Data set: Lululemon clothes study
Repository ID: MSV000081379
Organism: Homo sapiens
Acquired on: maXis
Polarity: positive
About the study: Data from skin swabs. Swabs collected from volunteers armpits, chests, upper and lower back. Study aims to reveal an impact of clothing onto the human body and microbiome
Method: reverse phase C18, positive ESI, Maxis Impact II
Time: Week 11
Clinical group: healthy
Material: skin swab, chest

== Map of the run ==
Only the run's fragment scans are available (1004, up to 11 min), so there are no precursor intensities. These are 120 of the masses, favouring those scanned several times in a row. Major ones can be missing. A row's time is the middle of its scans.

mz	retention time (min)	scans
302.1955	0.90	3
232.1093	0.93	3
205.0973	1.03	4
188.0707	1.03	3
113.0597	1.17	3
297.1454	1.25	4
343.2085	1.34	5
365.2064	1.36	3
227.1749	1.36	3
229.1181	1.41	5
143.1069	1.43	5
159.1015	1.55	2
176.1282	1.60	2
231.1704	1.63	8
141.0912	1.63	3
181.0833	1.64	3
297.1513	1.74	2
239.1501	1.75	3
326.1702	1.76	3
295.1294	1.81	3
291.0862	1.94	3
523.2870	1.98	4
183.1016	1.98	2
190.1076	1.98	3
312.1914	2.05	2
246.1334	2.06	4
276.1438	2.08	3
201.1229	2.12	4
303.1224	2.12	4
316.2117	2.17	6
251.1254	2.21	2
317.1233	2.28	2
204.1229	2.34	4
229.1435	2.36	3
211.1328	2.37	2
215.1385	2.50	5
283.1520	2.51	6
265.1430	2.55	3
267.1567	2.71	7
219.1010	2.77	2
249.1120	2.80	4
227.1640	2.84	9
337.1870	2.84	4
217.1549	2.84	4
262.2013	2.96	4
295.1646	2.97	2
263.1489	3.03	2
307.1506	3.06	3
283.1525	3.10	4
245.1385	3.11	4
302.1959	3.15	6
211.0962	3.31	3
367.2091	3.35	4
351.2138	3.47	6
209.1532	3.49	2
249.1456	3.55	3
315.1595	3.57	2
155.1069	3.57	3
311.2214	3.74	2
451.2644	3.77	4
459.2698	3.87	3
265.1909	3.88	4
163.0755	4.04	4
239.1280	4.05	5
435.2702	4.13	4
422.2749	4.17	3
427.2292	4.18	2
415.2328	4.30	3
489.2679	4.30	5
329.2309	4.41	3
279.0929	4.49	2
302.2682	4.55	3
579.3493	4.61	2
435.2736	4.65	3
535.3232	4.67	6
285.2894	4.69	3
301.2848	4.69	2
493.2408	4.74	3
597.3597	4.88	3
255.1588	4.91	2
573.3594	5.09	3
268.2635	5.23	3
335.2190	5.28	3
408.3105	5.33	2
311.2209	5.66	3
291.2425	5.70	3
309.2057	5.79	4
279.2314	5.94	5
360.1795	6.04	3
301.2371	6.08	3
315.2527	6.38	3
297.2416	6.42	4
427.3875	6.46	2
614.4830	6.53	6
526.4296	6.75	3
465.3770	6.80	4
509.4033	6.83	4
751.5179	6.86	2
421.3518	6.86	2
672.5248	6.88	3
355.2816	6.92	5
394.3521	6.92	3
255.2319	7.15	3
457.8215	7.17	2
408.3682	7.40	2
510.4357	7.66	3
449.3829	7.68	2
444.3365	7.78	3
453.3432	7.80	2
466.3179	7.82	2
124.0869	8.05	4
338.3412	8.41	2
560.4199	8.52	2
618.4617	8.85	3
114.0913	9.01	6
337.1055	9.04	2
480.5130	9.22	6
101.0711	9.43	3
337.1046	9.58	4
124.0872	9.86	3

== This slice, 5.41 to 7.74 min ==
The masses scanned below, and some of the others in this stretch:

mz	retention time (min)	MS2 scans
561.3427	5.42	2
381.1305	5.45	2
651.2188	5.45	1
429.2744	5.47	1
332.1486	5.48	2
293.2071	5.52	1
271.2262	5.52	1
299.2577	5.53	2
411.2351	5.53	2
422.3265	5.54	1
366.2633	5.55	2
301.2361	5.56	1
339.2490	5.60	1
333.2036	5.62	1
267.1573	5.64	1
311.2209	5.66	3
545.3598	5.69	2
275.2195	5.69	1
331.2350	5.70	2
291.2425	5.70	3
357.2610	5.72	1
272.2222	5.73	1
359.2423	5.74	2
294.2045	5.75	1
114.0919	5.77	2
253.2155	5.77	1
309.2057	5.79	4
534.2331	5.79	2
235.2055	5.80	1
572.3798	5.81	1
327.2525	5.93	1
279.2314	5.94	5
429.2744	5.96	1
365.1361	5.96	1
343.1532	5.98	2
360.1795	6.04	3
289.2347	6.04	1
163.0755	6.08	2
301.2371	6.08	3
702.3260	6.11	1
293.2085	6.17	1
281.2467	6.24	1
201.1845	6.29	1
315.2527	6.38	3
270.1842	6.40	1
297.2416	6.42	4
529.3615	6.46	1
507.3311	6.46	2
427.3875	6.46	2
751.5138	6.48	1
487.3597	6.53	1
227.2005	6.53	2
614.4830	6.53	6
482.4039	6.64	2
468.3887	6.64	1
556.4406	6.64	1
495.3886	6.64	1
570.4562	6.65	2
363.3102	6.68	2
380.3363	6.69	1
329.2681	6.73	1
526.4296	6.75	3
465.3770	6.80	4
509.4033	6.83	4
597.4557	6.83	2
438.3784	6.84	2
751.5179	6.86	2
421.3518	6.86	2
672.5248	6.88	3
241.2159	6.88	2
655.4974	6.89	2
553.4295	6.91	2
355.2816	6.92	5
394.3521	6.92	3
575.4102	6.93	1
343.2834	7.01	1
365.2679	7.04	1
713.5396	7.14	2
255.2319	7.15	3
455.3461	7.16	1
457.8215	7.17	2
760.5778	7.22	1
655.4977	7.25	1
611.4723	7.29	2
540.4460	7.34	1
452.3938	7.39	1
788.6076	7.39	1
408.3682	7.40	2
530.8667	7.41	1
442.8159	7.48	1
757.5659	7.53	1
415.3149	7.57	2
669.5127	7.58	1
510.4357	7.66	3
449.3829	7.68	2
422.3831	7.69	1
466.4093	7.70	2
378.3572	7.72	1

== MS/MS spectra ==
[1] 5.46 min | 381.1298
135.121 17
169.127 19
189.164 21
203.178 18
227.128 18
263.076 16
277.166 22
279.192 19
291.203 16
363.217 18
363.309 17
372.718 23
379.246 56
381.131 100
Tentative composition C20H22NaO6+. This ion alone may not settle the call. Much of the strong signal is not assigned to this ion.

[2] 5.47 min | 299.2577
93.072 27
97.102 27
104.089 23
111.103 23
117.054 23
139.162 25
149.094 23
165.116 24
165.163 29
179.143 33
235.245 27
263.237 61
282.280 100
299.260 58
Losses from the precursor: 2 H2O to 263.237. Assigned product ions: 263.237 C18H31O+, 165.163 C12H21+. Tentative composition C18H35O3+. Much of the strong signal is not assigned to this ion.

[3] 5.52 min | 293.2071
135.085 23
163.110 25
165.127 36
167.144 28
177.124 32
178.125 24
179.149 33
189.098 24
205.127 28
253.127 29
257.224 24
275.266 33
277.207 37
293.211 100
Tentative composition C18H29O3+. A better scan would help confirm this. Much of the strong signal is not assigned to this ion.

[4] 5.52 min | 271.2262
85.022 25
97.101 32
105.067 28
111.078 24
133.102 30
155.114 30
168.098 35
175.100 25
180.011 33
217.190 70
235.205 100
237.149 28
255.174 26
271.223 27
Losses from the precursor: 2 H2O to 235.205. Fragment formulas: 235.205 C16H27O+, 97.101 C7H13+. Tentative composition C16H31O3+. Much of the strong signal is not assigned to this ion.

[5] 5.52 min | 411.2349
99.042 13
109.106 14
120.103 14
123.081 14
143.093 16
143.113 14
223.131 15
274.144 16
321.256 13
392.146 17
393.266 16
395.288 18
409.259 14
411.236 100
Composition C20H36NaO7+; not identified further. This ion alone may not settle the call.

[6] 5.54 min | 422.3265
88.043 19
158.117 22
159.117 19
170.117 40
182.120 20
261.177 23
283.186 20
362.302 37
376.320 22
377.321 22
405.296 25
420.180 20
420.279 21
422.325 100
Losses from the precursor: CH2O2 to 376.320. Fragment formulas: 405.296 C25H41O4+, 362.302 C23H40NO2+, 170.117 C9H16NO2+, 158.117 C8H16NO2+. Tentative composition C25H44NO4+.

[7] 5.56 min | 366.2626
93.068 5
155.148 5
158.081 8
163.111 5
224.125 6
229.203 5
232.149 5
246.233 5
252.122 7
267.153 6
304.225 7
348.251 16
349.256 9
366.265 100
Losses from the precursor: H2O to 348.251. Tentative composition C21H36NO4+. A better scan would help confirm this.

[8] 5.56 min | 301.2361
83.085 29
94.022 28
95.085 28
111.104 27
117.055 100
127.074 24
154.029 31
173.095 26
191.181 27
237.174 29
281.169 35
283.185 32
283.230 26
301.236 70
Small ions: 83.085 C6H11+. No confident formula. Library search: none.

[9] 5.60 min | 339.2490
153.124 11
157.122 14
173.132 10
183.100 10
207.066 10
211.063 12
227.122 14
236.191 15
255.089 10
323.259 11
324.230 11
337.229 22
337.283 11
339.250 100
Tentative composition C18H36NaO4+. This ion alone may not settle the call.

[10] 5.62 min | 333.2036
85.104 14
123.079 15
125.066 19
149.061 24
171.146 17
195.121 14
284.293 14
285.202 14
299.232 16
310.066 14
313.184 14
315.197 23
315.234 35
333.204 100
Tentative composition C18H30NaO4+. This ion alone may not settle the call. Much of the strong signal is not assigned to this ion.

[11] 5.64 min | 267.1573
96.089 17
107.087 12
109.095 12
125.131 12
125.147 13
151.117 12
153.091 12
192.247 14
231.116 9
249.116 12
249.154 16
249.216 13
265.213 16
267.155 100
Tentative composition C13H24NaO4+. This ion alone may not settle the call.

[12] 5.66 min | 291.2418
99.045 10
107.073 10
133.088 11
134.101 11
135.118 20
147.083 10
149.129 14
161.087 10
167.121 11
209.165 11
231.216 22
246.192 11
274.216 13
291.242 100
Losses from the precursor: NH3 to 274.216. Composition C18H31N2O+; not identified further. A better scan would help confirm this.

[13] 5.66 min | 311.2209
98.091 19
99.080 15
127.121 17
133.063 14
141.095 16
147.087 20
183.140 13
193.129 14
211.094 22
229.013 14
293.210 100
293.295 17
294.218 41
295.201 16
Losses from the precursor: H2O to 293.210. Tentative composition C18H31O4+. A better scan would help confirm this. Much of the strong signal is not assigned to this ion.

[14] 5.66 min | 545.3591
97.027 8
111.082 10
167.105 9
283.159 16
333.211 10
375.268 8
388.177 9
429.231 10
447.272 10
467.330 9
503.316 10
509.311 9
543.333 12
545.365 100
Losses from the precursor: C3H6 to 503.316. Tentative composition C27H54NaO9+. This ion alone may not settle the call.

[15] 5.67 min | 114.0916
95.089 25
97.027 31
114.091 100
Tentative composition C6H12NO+. A better scan would help confirm this.

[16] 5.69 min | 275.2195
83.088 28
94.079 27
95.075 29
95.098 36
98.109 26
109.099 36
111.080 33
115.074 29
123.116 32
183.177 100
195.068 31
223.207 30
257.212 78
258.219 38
Assigned ions: 257.212 C15H29O3+, 183.177 C12H23O+, 123.116 C9H15+, 111.080 C7H11O+. A weak lead: MG 12:0, C15H30O4, [M+H]+.

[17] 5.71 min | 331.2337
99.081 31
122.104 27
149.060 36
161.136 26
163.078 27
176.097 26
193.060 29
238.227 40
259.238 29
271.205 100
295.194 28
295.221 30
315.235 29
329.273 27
No confident formula. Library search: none.

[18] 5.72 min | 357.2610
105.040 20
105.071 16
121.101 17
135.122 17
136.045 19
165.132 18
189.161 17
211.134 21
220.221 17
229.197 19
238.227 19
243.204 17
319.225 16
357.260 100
Tentative composition C18H38NaO5+. This ion alone may not settle the call.

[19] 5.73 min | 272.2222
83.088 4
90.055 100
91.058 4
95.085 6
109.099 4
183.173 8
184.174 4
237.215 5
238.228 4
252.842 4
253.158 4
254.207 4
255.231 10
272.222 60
Assigned ions: 183.173 C12H23O+, 95.085 C7H11+, 90.055 C3H8NO2+. Likely formula C15H29NO3 ([M+H]+, ion C15H30NO3+). Class: Carboxylic acids and derivatives.

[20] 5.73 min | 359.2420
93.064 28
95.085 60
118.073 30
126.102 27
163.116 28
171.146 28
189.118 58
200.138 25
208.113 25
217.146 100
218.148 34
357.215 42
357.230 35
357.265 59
No confident formula. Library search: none.

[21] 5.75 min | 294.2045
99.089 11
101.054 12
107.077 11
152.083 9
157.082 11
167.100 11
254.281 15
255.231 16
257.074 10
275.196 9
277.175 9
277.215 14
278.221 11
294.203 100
Elutes with scan 19, and together they fit one molecule, C15H29NO3, as [M+H]+ there and [M+Na]+ here. The ion is then C15H29NNaO3+.

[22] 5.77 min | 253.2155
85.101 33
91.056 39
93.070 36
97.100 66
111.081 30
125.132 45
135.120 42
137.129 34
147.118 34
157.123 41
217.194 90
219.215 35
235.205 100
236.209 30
Fragment formulas: 235.205 C16H27O+, 217.194 C16H25+, 157.123 C9H17O2+, 125.132 C9H17+, 97.100 C7H13+, 91.056 C7H7+. Composition C16H29O2+; not identified further.

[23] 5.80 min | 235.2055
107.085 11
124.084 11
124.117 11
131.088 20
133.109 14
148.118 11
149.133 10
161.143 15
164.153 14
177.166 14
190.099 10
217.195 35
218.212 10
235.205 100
Losses from the precursor: H2O to 217.195. Composition C16H27O+; not identified further. A better scan would help confirm this.

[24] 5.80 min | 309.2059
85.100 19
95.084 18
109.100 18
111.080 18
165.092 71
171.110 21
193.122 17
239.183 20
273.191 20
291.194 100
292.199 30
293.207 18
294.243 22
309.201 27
Losses from the precursor: H2O to 291.194. Composition C18H29O4+; not identified further.

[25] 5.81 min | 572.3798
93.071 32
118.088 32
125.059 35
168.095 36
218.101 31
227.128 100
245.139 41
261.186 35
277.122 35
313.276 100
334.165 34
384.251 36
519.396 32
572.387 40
Small ions: 93.071 C7H9+. Candidate ion formulas, none certain: C30H54NO9+ 0.28. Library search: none.

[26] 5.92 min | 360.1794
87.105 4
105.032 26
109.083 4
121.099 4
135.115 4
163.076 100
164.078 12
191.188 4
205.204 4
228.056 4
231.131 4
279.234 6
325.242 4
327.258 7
Assigned product ions: 163.076 C10H11O2+, 105.032 C7H5O+. Composition C20H26NO5+; not identified further.

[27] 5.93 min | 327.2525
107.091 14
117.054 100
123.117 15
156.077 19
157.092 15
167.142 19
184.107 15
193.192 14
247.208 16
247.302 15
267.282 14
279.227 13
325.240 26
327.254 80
Tentative composition C19H35O4+. A better scan would help confirm this.

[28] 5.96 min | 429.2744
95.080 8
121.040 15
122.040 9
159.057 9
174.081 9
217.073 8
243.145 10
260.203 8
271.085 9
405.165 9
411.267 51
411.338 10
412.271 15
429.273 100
Losses from the precursor: H2O to 411.267. Assigned product ions: 411.267 C25H35N2O3+, 121.040 C6H5N2O+. Tentative composition C25H37N2O4+.

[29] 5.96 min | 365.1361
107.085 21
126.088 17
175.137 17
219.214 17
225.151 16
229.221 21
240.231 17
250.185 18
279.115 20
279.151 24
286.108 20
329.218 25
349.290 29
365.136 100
Composition C20H22NaO5+; not identified further. This ion alone may not settle the call. Much of the strong signal is not assigned to this ion.

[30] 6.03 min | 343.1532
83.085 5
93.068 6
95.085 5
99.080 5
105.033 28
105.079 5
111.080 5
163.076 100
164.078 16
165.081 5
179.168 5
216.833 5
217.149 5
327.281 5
Peaks explained: 163.076 C10H11O2+, 105.033 C7H5O+. Tentatively Di(propylene glycol) dibenzoate, CC(COCC(C)OC(=O)c1ccccc1)OC(=O)c1ccccc1 (C20H22O5, [M+H]+).
Candidates for C20H22O5 [M+H]+, with the chance of each:
  Di(propylene glycol) dibenzoate, CC(COCC(C)OC(=O)c1ccccc1)OC(=O)c1ccccc1 63%
  2-(2-benzoyloxypropoxy)propyl benzoate, CC(COC(=O)c1ccccc1)OCC(C)OC(=O)c1ccccc1 8%
  3-(3-benzoyloxypropoxy)propyl benzoate, O=C(OCCCOCCCOC(=O)c1ccccc1)c1ccccc1 7%
  other 22%

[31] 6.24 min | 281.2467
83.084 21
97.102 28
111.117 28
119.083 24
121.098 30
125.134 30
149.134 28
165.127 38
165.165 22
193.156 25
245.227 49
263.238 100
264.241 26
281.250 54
Fragments: 263.238 C18H31O+, 245.227 C18H29+, 165.127 C11H17O+. Composition C18H33O2+; not identified further.

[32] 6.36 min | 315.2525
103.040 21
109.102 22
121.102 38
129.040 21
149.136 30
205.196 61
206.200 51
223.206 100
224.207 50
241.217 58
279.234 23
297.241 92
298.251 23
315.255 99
Assigned product ions: 297.241 C18H33O3+, 241.217 C15H29O2+, 223.206 C15H27O+, 205.196 C15H25+. Likely formula C18H34O4 ([M+H]+, ion C18H35O4+). Class: Glycerolipids.

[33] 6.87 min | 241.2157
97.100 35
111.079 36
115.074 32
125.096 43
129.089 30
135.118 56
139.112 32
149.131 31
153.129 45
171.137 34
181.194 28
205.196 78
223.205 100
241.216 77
Fragments: 223.205 C15H27O+, 205.196 C15H25+. Composition C15H29O2+; not identified further.

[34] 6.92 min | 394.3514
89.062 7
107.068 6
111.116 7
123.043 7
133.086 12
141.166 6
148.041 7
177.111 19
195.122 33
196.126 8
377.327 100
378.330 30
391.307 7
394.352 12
Assigned product ions: 377.327 C21H45O5+, 195.122 C8H19O5+. Likely formula C21H44O5 ([M+NH4]+, ion C21H48NO5+). Class: Organooxygen compounds.
Candidates for C21H44O5 [M+NH4]+, with the chance of each:
  2-[2-[2-(2-tridecoxyethoxy)ethoxy]ethoxy]ethanol, CCCCCCCCCCCCCOCCOCCOCCOCCO 24%
  2-[2-[2-[2-(11-methyldodecoxy)ethoxy]ethoxy]ethoxy]ethanol, CC(C)CCCCCCCCCCOCCOCCOCCOCCO 10%
  CCCCCCCCCC(C)CCOCCOCCOCCOCCO (in silico) 3%
  other 63%

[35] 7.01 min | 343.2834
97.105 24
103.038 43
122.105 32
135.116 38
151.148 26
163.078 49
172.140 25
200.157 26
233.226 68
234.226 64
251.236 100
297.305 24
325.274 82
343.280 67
Losses from the precursor: H2O to 325.274. Fragment formulas: 325.274 C20H37O3+, 251.236 C17H31O+, 233.226 C17H29+, 103.038 C4H7O3+. A weak lead: MG 17:1, C20H38O4, [M+H]+. Much of the strong signal is not assigned to this ion.

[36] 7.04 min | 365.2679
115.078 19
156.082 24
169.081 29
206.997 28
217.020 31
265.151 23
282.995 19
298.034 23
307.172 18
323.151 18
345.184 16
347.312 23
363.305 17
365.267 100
Elutes with scan 35, and together they fit one molecule, C20H38O4, as [M+H]+ there and [M+Na]+ here. That would make the ion C20H38NaO4+.

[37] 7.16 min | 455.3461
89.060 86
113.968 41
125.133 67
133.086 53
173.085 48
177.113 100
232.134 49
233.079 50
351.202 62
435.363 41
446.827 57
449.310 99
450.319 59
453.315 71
Tentative composition C30H47O3+. The call may need more than this one scan. Much of the strong signal is not assigned to this ion.

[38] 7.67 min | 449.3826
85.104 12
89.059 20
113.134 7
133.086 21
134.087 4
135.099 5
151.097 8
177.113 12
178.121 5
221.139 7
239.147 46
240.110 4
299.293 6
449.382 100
Fragments: 239.147 C10H23O6+, 151.097 C6H15O4+, 113.134 C8H17+. Composition C25H53O6+; not identified further. Class: Organooxygen compounds.

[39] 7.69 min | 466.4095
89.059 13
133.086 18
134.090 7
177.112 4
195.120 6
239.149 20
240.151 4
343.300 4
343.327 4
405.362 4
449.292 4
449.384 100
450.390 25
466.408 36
Losses from the precursor: NH3 to 449.384. Assigned ions: 449.384 C25H53O6+, 239.149 C10H23O6+. [M+NH4]+ of C25H52O6; a weak lead is CCCCCCCCCCCCCCCOCCOCCOCCOCCOCCO or something close to it. Class: Organooxygen compounds.

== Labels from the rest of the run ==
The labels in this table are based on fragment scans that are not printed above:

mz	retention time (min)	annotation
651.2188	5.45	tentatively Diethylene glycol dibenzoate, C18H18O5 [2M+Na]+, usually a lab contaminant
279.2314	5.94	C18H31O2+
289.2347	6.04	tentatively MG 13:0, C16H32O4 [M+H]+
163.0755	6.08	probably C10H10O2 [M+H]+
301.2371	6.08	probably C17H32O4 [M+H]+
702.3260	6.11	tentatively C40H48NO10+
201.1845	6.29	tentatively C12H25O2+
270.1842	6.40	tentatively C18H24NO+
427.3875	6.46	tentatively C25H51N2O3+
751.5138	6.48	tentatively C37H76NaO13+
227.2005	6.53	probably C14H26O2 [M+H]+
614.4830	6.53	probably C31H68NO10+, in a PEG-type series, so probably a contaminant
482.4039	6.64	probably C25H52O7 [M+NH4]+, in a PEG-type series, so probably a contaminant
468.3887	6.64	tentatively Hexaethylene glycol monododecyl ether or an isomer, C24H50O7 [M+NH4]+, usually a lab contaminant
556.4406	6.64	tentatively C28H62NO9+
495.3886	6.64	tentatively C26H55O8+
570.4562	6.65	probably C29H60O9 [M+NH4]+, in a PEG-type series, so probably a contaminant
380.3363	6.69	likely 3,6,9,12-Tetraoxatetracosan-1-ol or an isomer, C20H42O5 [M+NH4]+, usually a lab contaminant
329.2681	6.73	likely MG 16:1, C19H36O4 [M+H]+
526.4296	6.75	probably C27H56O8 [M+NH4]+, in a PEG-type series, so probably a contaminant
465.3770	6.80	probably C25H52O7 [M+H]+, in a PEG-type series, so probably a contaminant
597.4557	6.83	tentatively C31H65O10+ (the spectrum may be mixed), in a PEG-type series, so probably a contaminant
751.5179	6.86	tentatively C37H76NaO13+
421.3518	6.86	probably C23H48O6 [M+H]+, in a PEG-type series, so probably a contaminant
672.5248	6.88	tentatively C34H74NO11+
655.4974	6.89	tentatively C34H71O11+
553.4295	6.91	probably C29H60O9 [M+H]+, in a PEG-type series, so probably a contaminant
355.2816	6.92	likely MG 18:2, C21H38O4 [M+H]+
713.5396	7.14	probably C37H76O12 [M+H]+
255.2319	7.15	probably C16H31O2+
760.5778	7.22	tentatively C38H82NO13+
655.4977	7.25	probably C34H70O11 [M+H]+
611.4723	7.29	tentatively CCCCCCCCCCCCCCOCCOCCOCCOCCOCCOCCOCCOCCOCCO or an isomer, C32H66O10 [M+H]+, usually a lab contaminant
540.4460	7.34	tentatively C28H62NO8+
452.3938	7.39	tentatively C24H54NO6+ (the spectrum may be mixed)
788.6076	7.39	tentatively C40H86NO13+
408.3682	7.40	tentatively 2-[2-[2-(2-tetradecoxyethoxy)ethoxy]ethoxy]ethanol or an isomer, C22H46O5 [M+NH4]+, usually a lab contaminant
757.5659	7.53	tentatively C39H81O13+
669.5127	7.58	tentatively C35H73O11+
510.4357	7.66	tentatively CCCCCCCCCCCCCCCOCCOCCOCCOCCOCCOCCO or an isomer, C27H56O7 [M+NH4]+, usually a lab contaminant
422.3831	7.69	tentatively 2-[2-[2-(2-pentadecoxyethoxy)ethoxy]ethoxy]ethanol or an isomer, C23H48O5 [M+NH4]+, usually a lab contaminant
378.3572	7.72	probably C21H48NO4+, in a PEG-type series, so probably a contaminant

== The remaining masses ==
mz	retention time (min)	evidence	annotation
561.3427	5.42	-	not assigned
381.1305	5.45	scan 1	tentatively C20H22NaO6+ (the spectrum may be mixed)
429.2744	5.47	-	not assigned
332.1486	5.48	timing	probably [M+NH4]+ of the molecule that gives 651.2188 (tentatively Diethylene glycol dibenzoate), usually a lab contaminant
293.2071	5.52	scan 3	tentatively C18H29O3+ (the spectrum may be mixed)
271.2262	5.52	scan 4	tentatively C16H31O3+ (the spectrum may be mixed)
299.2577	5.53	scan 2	tentatively C18H35O3+ (the spectrum may be mixed)
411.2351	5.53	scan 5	probably C20H36NaO7+
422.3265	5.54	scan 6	tentatively C25H44NO4+
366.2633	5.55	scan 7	tentatively C21H36NO4+
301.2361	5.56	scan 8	not assigned
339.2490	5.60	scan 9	tentatively C18H36NaO4+
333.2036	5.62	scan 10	tentatively C18H30NaO4+ (the spectrum may be mixed)
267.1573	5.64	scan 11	tentatively C13H24NaO4+
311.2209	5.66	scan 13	tentatively C18H31O4+ (the spectrum may be mixed)
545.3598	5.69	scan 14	tentatively C27H54NaO9+
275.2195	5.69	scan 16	tentatively MG 12:0, C15H30O4 [M+H]+
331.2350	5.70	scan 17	not assigned
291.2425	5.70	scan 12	probably C18H31N2O+
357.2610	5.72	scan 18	tentatively C18H38NaO5+
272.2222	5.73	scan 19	probably C15H29NO3 [M+H]+
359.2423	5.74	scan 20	not assigned
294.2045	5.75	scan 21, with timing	probably [M+Na]+ of the molecule that gives 272.2222 (C15H29NO3)
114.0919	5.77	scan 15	tentatively C6H12NO+
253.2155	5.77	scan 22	C16H29O2+
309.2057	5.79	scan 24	probably C18H29O4+
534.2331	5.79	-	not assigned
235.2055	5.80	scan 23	probably C16H27O+
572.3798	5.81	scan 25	not assigned
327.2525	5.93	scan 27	tentatively C19H35O4+
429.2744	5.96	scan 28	tentatively C25H37N2O4+
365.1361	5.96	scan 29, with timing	probably [M+Na]+ of the molecule that gives 343.1532 (tentatively Di(propylene glycol) dibenzoate), usually a lab contaminant
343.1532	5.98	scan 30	tentatively Di(propylene glycol) dibenzoate, C20H22O5 [M+H]+, usually a lab contaminant
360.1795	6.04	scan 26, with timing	probably [M+NH4]+ of the molecule that gives 343.1532 (tentatively Di(propylene glycol) dibenzoate), usually a lab contaminant
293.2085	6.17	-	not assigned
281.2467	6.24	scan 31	C18H33O2+
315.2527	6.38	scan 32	probably C18H34O4 [M+H]+
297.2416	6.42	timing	probably [M+H-H2O]+ of the molecule that gives 315.2527 (C18H34O4)
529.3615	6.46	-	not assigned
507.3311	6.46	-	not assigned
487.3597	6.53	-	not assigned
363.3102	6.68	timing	probably [M+H]+ of the molecule that gives 380.3363 (likely 3,6,9,12-Tetraoxatetracosan-1-ol or an isomer), usually a lab contaminant
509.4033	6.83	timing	probably [M+H]+ of the molecule that gives 526.4296 (C27H56O8), in a PEG-type series, so probably a contaminant
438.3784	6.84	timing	probably [M+NH4]+ of the molecule that gives 421.3518 (C23H48O6), in a PEG-type series, so probably a contaminant
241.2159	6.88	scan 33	C15H29O2+
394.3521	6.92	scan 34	probably C21H44O5 [M+NH4]+, in a PEG-type series, so probably a contaminant
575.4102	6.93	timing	probably [M+Na]+ of the molecule that gives 553.4295 (C29H60O9), in a PEG-type series, so probably a contaminant
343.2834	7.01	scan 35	tentatively MG 17:1, C20H38O4 [M+H]+ (the spectrum may be mixed)
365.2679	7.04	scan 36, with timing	probably [M+Na]+ of the molecule that gives 343.2834 (tentatively MG 17:1)
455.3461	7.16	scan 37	tentatively C30H47O3+ (the spectrum may be mixed)
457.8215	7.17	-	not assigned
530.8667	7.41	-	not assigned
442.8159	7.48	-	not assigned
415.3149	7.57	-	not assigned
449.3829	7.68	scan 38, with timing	probably [M+H]+ of the molecule that gives 466.4093 (tentatively CCCCCCCCCCCCCCCOCCOCCOCCOCCOCCO or an isomer), usually a lab contaminant
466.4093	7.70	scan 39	tentatively CCCCCCCCCCCCCCCOCCOCCOCCOCCOCCO or an isomer, C25H52O6 [M+NH4]+, usually a lab contaminant

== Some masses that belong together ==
- At 5.45 min, 2 masses probably come from one molecule, tentatively Diethylene glycol dibenzoate (C18H18O5), usually a lab contaminant: 651.2188 [2M+Na]+ and 332.1486 [M+NH4]+.
- At 5.73 min, 2 masses probably come from one molecule, C15H29NO3: 272.2222 [M+H]+ and 294.2045 [M+Na]+.
- At 5.98 min, 3 masses probably come from one molecule, tentatively Di(propylene glycol) dibenzoate (C20H22O5), usually a lab contaminant: 343.1532 [M+H]+, 365.1361 [M+Na]+ and 360.1795 [M+NH4]+.
- At 6.38 min, 2 masses probably come from one molecule, C18H34O4: 315.2527 [M+H]+ and 297.2416 [M+H-H2O]+.
- At 6.69 min, 2 masses probably come from one molecule, likely 3,6,9,12-Tetraoxatetracosan-1-ol or an isomer (C20H42O5), usually a lab contaminant: 380.3363 [M+NH4]+ and 363.3102 [M+H]+.
- At 6.75 min, 2 masses probably come from one molecule, C27H56O8, in a PEG-type series, so probably a contaminant: 526.4296 [M+NH4]+ and 509.4033 [M+H]+.
- At 6.86 min, 2 masses probably come from one molecule, C23H48O6, in a PEG-type series, so probably a contaminant: 421.3518 [M+H]+ and 438.3784 [M+NH4]+.
- At 6.91 min, 2 masses probably come from one molecule, C29H60O9, in a PEG-type series, so probably a contaminant: 553.4295 [M+H]+ and 575.4102 [M+Na]+.
- At 7.01 min, 2 masses probably come from one molecule, tentatively MG 17:1 (C20H38O4): 343.2834 [M+H]+ and 365.2679 [M+Na]+.
- At 7.70 min, 2 masses probably come from one molecule, tentatively CCCCCCCCCCCCCCCOCCOCCOCCOCCOCCO or an isomer (C25H52O6), usually a lab contaminant: 466.4093 [M+NH4]+ and 449.3829 [M+H]+.